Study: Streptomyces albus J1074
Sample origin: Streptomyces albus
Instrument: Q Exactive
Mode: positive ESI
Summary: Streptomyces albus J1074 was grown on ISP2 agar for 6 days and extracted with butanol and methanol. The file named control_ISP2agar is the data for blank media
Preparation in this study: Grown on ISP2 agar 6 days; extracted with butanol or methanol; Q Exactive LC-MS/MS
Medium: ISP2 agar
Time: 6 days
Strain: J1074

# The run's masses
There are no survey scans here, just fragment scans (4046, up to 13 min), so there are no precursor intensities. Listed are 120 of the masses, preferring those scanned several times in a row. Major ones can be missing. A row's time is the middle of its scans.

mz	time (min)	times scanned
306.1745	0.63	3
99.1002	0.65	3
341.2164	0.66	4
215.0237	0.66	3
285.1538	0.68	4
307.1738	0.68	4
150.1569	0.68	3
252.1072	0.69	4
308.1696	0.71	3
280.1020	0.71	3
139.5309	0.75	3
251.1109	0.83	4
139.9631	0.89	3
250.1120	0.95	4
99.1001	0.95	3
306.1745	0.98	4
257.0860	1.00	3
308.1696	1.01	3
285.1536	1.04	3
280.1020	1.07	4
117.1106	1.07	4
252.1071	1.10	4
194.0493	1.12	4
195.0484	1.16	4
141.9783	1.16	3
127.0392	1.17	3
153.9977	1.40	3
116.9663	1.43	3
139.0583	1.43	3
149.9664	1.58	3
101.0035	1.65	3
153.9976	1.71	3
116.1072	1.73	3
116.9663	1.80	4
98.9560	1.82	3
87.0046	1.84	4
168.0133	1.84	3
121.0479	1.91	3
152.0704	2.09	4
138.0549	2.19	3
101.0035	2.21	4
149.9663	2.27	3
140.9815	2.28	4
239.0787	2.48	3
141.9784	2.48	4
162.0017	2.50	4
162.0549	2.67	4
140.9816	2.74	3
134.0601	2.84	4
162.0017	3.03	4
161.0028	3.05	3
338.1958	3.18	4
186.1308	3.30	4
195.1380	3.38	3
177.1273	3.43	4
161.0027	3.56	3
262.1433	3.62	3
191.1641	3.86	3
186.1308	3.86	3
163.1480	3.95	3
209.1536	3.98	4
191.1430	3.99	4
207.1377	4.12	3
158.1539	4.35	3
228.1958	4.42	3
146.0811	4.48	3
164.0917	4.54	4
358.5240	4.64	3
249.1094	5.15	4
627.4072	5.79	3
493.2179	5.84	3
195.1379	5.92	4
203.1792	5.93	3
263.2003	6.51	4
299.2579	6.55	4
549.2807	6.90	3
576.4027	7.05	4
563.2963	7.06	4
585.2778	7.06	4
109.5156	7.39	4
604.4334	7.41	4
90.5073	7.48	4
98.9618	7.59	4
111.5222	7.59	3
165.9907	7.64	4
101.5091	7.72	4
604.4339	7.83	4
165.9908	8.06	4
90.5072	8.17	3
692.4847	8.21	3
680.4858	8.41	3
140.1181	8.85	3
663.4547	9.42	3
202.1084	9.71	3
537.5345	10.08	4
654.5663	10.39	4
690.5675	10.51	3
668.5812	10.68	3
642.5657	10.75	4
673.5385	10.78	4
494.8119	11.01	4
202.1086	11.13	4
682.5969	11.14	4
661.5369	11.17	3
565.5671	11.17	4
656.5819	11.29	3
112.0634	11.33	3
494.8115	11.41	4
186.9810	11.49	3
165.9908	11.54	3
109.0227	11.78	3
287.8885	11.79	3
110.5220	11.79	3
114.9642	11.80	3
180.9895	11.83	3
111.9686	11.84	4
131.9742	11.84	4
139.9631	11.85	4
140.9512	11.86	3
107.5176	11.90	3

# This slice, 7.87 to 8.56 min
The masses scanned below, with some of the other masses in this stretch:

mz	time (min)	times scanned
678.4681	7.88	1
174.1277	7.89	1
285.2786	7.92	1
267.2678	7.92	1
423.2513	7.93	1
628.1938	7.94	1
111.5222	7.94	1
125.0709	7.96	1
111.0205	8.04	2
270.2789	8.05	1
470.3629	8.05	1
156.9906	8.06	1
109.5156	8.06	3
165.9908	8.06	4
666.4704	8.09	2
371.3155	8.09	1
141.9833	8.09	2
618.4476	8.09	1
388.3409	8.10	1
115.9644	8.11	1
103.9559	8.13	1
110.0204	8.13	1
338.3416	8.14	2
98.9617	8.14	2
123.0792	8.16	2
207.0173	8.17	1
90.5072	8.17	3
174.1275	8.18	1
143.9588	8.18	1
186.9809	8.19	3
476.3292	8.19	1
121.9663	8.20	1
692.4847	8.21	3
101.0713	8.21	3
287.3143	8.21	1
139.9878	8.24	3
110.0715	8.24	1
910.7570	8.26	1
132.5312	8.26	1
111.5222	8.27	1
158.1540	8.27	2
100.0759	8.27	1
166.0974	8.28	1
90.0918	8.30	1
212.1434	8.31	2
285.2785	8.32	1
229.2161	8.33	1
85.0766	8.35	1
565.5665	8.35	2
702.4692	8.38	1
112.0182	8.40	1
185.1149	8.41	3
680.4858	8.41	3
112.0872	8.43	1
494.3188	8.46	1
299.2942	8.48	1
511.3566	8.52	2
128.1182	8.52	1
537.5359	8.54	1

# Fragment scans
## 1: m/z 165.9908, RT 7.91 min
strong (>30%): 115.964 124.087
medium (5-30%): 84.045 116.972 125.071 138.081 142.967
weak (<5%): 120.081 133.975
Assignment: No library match. No confident formula.

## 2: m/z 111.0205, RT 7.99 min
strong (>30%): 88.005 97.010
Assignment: Best ion formula, uncertain: C2H8O3P+. A better scan would help confirm this. Some main peaks are unassigned, so the spectrum may be mixed.

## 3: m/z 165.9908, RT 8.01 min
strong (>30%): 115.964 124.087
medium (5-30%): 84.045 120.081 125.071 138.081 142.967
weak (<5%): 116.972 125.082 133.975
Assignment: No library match. No confident formula.

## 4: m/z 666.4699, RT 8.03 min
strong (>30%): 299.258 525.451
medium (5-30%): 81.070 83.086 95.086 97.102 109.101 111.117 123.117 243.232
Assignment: Ion formula C34H69NO9P+; adduct and structure open. Likely class: Glycerophospholipids.
Fragment ions: 81.070 C6H9+; 83.086 C6H11+; 95.086 C7H11+; 97.102 C7H13+; 109.101 C8H13+; 111.117 C8H15+; 123.117 C9H15+; 243.232 C15H31O2+; 299.258 C18H35O3+; 525.451 C32H61O5+

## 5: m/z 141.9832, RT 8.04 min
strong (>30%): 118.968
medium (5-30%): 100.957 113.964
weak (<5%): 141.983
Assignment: Likely inorganic or metal-containing ion.

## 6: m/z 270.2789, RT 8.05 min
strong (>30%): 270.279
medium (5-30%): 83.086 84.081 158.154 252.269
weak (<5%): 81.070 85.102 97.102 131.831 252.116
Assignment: C17H36NO+; most likely C17H35NO as [M+H]+. No structure assigned.
Fragment ions: 81.070 C6H9+; 83.086 C6H11+; 84.081 C5H10N+; 85.102 C6H13+; 97.102 C7H13+; 158.154 C9H20NO+; 252.269 C17H34N+ (H2O lost); 270.279 C17H36NO+ precursor

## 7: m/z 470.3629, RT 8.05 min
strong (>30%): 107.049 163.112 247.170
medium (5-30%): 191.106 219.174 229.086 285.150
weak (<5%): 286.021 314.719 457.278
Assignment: Best ion formula, uncertain: C30H48NO3+.
Fragment ions: 107.049 C7H7O+; 163.112 C11H15O+; 219.174 C15H23O+; 229.086 C14H13O3+; 247.170 C16H23O2+
Possible structures for C30H44O3 [M+NH4]+ (probability): 2,2-bis(3,5-ditert-butyl-4-hydroxyphenyl)acetaldehyde, CC(C)(C)c1cc(C(C=O)c2cc(C(C)(C)C)c(O)c(C(C)(C)C)c2)cc(C(C)(C)C)c1O, p=34%; something else, p=66%

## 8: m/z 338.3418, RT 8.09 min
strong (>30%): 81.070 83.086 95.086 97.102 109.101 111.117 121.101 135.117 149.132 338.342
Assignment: C22H44NO+; most likely C22H43NO as [M+H]+. No structure assigned. Likely class: Fatty Acyls.
Fragment ions: 81.070 C6H9+; 83.086 C6H11+; 95.086 C7H11+; 97.102 C7H13+; 109.101 C8H13+; 111.117 C8H15+; 121.101 C9H13+; 135.117 C10H15+; 149.132 C11H17+; 338.342 C22H44NO+ precursor

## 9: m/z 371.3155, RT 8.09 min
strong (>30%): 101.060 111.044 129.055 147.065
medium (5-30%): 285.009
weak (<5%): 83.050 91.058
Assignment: Neutral formula C22H42O4 ([M+H]+); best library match Di(2-ethylhexyl) adipate, SMILES CCCCC(CC)COC(=O)CCCCC(=O)OCC(CC)CCCC.
Fragment ions: 83.050 C5H7O+; 101.060 C5H9O2+; 111.044 C6H7O2+; 129.055 C6H9O3+; 147.065 C6H11O4+

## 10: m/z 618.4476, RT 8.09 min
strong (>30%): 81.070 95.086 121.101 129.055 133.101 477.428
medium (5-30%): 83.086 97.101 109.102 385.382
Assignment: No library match. Candidate ion formulas, none certain: C35H60N3O6+ 0.44. Losses from the precursor: C2H8NO4P to 477.428. By mass alone: 133.101 C10H13+, 129.055 C6H9O3+, 121.101 C9H13+, 109.102 C8H13+, 97.101 C7H13+, 95.086 C7H11+, 81.070 C6H9+.

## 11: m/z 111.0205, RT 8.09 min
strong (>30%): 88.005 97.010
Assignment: Best ion formula, uncertain: C2H8O3P+. A better scan would help confirm this. Some main peaks are unassigned, so the spectrum may be mixed.

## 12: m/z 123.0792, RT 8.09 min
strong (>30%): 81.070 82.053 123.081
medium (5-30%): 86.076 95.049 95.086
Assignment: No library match. No confident formula. Losses from the precursor: C2H4 to 95.049. By mass alone: 95.086 C7H11+, 95.049 C6H7O+, 81.070 C6H9+.

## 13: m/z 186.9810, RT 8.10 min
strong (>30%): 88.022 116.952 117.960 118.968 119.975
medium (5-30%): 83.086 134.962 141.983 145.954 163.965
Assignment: Likely inorganic or metal-containing ion.

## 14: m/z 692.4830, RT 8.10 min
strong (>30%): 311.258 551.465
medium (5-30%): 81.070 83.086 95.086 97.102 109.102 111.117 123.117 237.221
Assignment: Ion formula C36H71NO9P+; adduct and structure open.
Fragment ions: 81.070 C6H9+; 83.086 C6H11+; 95.086 C7H11+; 97.102 C7H13+; 109.102 C8H13+; 111.117 C8H15+; 123.117 C9H15+; 237.221 C16H29O+; 311.258 C19H35O3+

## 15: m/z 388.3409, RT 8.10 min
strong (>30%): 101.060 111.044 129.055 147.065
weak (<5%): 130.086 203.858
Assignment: Comes out with scan 9, and together they fit one molecule, C22H42O4, as [M+H]+ there and [M+NH4]+ here. C22H42O4, seen as [M+NH4]+; assigned to Di(2-ethylhexyl) adipate, CCCCC(CC)COC(=O)CCCCC(=O)OCC(CC)CCCC.
Fragment ions: 101.060 C5H9O2+; 111.044 C6H7O2+; 129.055 C6H9O3+; 147.065 C6H11O4+
Possible structures for C22H42O4 [M+NH4]+ (probability): Di(2-ethylhexyl) adipate, CCCCC(CC)COC(=O)CCCCC(=O)OCC(CC)CCCC, p=91%; something else, p=9%

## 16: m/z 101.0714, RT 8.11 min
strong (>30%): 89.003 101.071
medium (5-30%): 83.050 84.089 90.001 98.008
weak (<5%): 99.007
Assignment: Best ion formula, uncertain: C4H9N2O+. The call may need more than this one scan.

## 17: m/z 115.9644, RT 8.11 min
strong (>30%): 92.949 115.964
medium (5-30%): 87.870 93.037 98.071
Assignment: Likely inorganic or metal-containing ion.

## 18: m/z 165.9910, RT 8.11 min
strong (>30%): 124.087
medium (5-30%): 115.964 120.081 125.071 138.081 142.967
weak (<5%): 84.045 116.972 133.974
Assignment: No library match. No confident formula.

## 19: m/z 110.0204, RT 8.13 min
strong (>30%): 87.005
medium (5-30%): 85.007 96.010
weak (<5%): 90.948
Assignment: Likely inorganic or metal-containing ion. A better scan would help confirm this.

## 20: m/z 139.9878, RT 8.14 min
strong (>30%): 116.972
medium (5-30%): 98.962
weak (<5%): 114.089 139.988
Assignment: Likely inorganic or metal-containing ion.

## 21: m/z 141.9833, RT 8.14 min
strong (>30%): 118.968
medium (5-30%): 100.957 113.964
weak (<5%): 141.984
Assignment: Likely inorganic or metal-containing ion. A better scan would help confirm this.

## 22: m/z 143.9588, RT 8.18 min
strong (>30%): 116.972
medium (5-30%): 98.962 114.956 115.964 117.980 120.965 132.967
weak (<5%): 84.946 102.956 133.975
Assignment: Likely inorganic or metal-containing ion.

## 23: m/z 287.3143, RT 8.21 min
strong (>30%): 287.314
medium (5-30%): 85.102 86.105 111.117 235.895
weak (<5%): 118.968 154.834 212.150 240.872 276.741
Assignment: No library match. No confident formula. By mass alone: 85.102 C6H13+.

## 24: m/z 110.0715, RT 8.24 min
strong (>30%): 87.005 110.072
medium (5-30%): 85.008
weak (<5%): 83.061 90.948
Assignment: Best ion formula, uncertain: C5H8N3+. The call may need more than this one scan.

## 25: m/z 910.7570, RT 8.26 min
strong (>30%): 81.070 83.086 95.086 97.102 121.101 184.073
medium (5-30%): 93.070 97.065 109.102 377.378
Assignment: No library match. No confident formula. By mass alone: 121.101 C9H13+, 109.102 C8H13+, 97.102 C7H13+, 97.065 C6H9O+, 95.086 C7H11+, 93.070 C7H9+, 83.086 C6H11+, 81.070 C6H9+.

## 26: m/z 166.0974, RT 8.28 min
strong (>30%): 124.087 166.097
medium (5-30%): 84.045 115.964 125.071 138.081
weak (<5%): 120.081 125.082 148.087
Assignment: C8H12N3O+; most likely C8H11N3O as [M+H]+. No structure assigned. Likely class: Organonitrogen compounds.
Fragment ions: 84.045 C4H6NO+ (C4H6N2 lost); 124.087 C6H10N3+ (C2H2O lost); 125.071 C6H9N2O+ (C2H3N lost); 166.097 C8H12N3O+ precursor
Possible structures for C8H11N3O [M+H]+ (probability): N-(4,6-dimethylpyrimidin-2-yl)acetamide, CC(=O)Nc1nc(C)cc(C)n1, p=5%; N-(2,5-dimethylpyrimidin-4-yl)acetamide, CC(=O)Nc1nc(C)ncc1C (in silico), p=5%; something else, p=90%

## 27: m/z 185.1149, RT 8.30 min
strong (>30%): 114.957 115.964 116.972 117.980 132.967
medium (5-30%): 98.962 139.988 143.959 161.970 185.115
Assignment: Likely inorganic or metal-containing ion.

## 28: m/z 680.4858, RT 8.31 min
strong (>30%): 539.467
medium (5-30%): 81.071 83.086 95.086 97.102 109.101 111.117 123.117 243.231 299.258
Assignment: Ion formula C35H71NO9P+; adduct and structure open. Likely class: Glycerophospholipids.
Fragment ions: 81.071 C6H9+; 83.086 C6H11+; 95.086 C7H11+; 97.102 C7H13+; 109.101 C8H13+; 111.117 C8H15+; 123.117 C9H15+; 299.258 C18H35O3+; 539.467 C33H63O5+

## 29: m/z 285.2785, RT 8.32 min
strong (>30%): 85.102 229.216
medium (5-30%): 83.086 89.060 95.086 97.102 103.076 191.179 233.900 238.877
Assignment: C18H37O2+; most likely C18H36O2 as [M+H]+. No structure assigned. Likely class: Fatty Acyls.
Fragment ions: 83.086 C6H11+; 85.102 C6H13+; 95.086 C7H11+; 97.102 C7H13+; 103.076 C5H11O2+; 229.216 C14H29O2+ (C4H8 lost)

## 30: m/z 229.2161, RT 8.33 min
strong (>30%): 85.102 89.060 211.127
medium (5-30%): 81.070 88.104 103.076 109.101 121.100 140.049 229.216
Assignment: C14H29O2+; most likely C14H28O2 as [M+H]+. No structure assigned. Likely class: Fatty Acyls.
Fragment ions: 81.070 C6H9+; 85.102 C6H13+; 103.076 C5H11O2+; 109.101 C8H13+; 229.216 C14H29O2+ precursor
Possible structures for C14H28O2 [M+H]+ (probability): Ethyl dodecanoate, CCCCCCCCCCCC(=O)OCC, p=46%; 7,11-dimethyldodecanoic acid, CC(C)CCCC(C)CCCCCC(=O)O, p=7%; Dodecyl acetate, CCCCCCCCCCCCOC(C)=O, p=7%; Myristic acid, CCCCCCCCCCCCCC(=O)O, p=5%; something else, p=35%

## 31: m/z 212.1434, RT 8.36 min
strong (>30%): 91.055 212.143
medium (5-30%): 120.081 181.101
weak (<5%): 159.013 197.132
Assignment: Ion formula C15H18N+; adduct and structure open. Likely class: Benzene and substituted derivatives.
Fragment ions: 91.055 C7H7+; 120.081 C8H10N+ (C7H8 lost); 181.101 C14H13+ (CH5N lost); 212.143 C15H18N+ precursor

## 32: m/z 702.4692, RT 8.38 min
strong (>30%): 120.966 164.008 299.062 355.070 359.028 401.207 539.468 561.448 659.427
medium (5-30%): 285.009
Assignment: C35H70NNaO9P+; most likely C35H70NO9P as [M+Na]+. No structure assigned. Likely class: Glycerophospholipids.
Fragment ions: 164.008 C2H8NNaO4P+; 401.207 C18H35NaO6P+; 539.468 C33H63O5+; 561.448 C33H62NaO5+; 659.427 C33H65NaO9P+ (C2H5N lost)

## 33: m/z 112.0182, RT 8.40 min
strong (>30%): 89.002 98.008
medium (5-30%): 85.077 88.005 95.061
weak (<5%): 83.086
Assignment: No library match. No confident formula.

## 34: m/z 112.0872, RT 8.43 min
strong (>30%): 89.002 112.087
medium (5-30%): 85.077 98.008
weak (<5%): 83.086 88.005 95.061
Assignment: C5H10N3+; most likely C5H9N3 as [M+H]+. No structure assigned.

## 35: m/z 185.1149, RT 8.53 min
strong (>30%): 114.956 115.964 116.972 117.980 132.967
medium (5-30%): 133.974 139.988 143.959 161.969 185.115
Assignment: Likely inorganic or metal-containing ion.

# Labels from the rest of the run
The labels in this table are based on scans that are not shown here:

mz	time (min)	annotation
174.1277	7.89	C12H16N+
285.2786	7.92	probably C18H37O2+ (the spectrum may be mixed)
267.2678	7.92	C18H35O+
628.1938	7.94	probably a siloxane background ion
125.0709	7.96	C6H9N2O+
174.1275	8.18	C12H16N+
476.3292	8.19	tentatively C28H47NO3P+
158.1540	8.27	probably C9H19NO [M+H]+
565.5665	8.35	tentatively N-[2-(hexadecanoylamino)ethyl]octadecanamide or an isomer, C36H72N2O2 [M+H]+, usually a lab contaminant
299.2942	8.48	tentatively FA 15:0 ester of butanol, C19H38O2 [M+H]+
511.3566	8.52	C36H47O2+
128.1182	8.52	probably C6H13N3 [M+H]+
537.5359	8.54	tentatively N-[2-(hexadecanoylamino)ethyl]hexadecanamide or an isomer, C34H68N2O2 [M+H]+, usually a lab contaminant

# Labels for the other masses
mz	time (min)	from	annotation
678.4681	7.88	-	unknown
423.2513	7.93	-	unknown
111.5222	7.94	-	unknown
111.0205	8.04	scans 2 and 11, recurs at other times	tentatively C2H8O3P+ (the spectrum may be mixed) (perhaps background, or a peak's tail)
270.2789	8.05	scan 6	probably C17H35NO [M+H]+
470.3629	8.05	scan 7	tentatively C30H48NO3+
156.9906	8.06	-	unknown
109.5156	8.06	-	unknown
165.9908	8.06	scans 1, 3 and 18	unknown
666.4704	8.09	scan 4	C34H69NO9P+
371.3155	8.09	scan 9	putatively Di(2-ethylhexyl) adipate, C22H42O4 [M+H]+, usually a lab contaminant
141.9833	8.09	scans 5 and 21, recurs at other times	probably an inorganic or metal-containing ion (perhaps background, or a peak's tail)
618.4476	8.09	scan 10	unknown
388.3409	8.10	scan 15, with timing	probably [M+NH4]+ of the molecule that gives 371.3155 (putatively Di(2-ethylhexyl) adipate), usually a lab contaminant
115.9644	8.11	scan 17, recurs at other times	probably an inorganic or metal-containing ion (perhaps background, or a peak's tail)
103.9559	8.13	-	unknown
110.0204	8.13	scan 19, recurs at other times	probably an inorganic or metal-containing ion (perhaps background, or a peak's tail)
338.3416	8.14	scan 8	probably C22H43NO [M+H]+
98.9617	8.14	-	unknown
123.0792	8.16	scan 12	unknown
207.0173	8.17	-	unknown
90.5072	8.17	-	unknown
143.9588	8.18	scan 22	probably an inorganic or metal-containing ion
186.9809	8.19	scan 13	probably an inorganic or metal-containing ion
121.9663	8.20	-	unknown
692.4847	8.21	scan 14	C36H71NO9P+
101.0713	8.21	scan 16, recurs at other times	tentatively C4H9N2O+ (perhaps background, or a peak's tail)
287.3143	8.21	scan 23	unknown
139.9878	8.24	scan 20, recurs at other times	probably an inorganic or metal-containing ion (perhaps background, or a peak's tail)
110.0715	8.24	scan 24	tentatively C5H8N3+
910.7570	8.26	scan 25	unknown
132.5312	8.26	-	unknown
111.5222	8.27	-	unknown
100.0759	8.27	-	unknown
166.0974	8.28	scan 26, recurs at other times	probably C8H11N3O [M+H]+ (perhaps background, or a peak's tail)
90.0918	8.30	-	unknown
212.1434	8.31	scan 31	C15H18N+
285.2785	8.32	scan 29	probably C18H36O2 [M+H]+
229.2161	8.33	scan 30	probably C14H28O2 [M+H]+
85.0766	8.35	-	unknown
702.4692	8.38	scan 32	probably C35H70NO9P [M+Na]+
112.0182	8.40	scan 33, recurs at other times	unknown (perhaps background, or a peak's tail)
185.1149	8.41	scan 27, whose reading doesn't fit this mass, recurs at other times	unknown (perhaps background, or a peak's tail)
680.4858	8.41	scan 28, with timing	probably [M+H]+ of the molecule that gives 702.4692 (C35H70NO9P)
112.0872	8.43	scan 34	probably C5H9N3 [M+H]+
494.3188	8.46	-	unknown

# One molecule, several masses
- At 8.09 min, 2 masses probably come from one molecule, putatively Di(2-ethylhexyl) adipate (C22H42O4), usually a lab contaminant: 371.3155 [M+H]+ and 388.3409 [M+NH4]+.
- At 8.38 min, 2 masses probably come from one molecule, C35H70NO9P: 702.4692 [M+Na]+ and 680.4858 [M+H]+.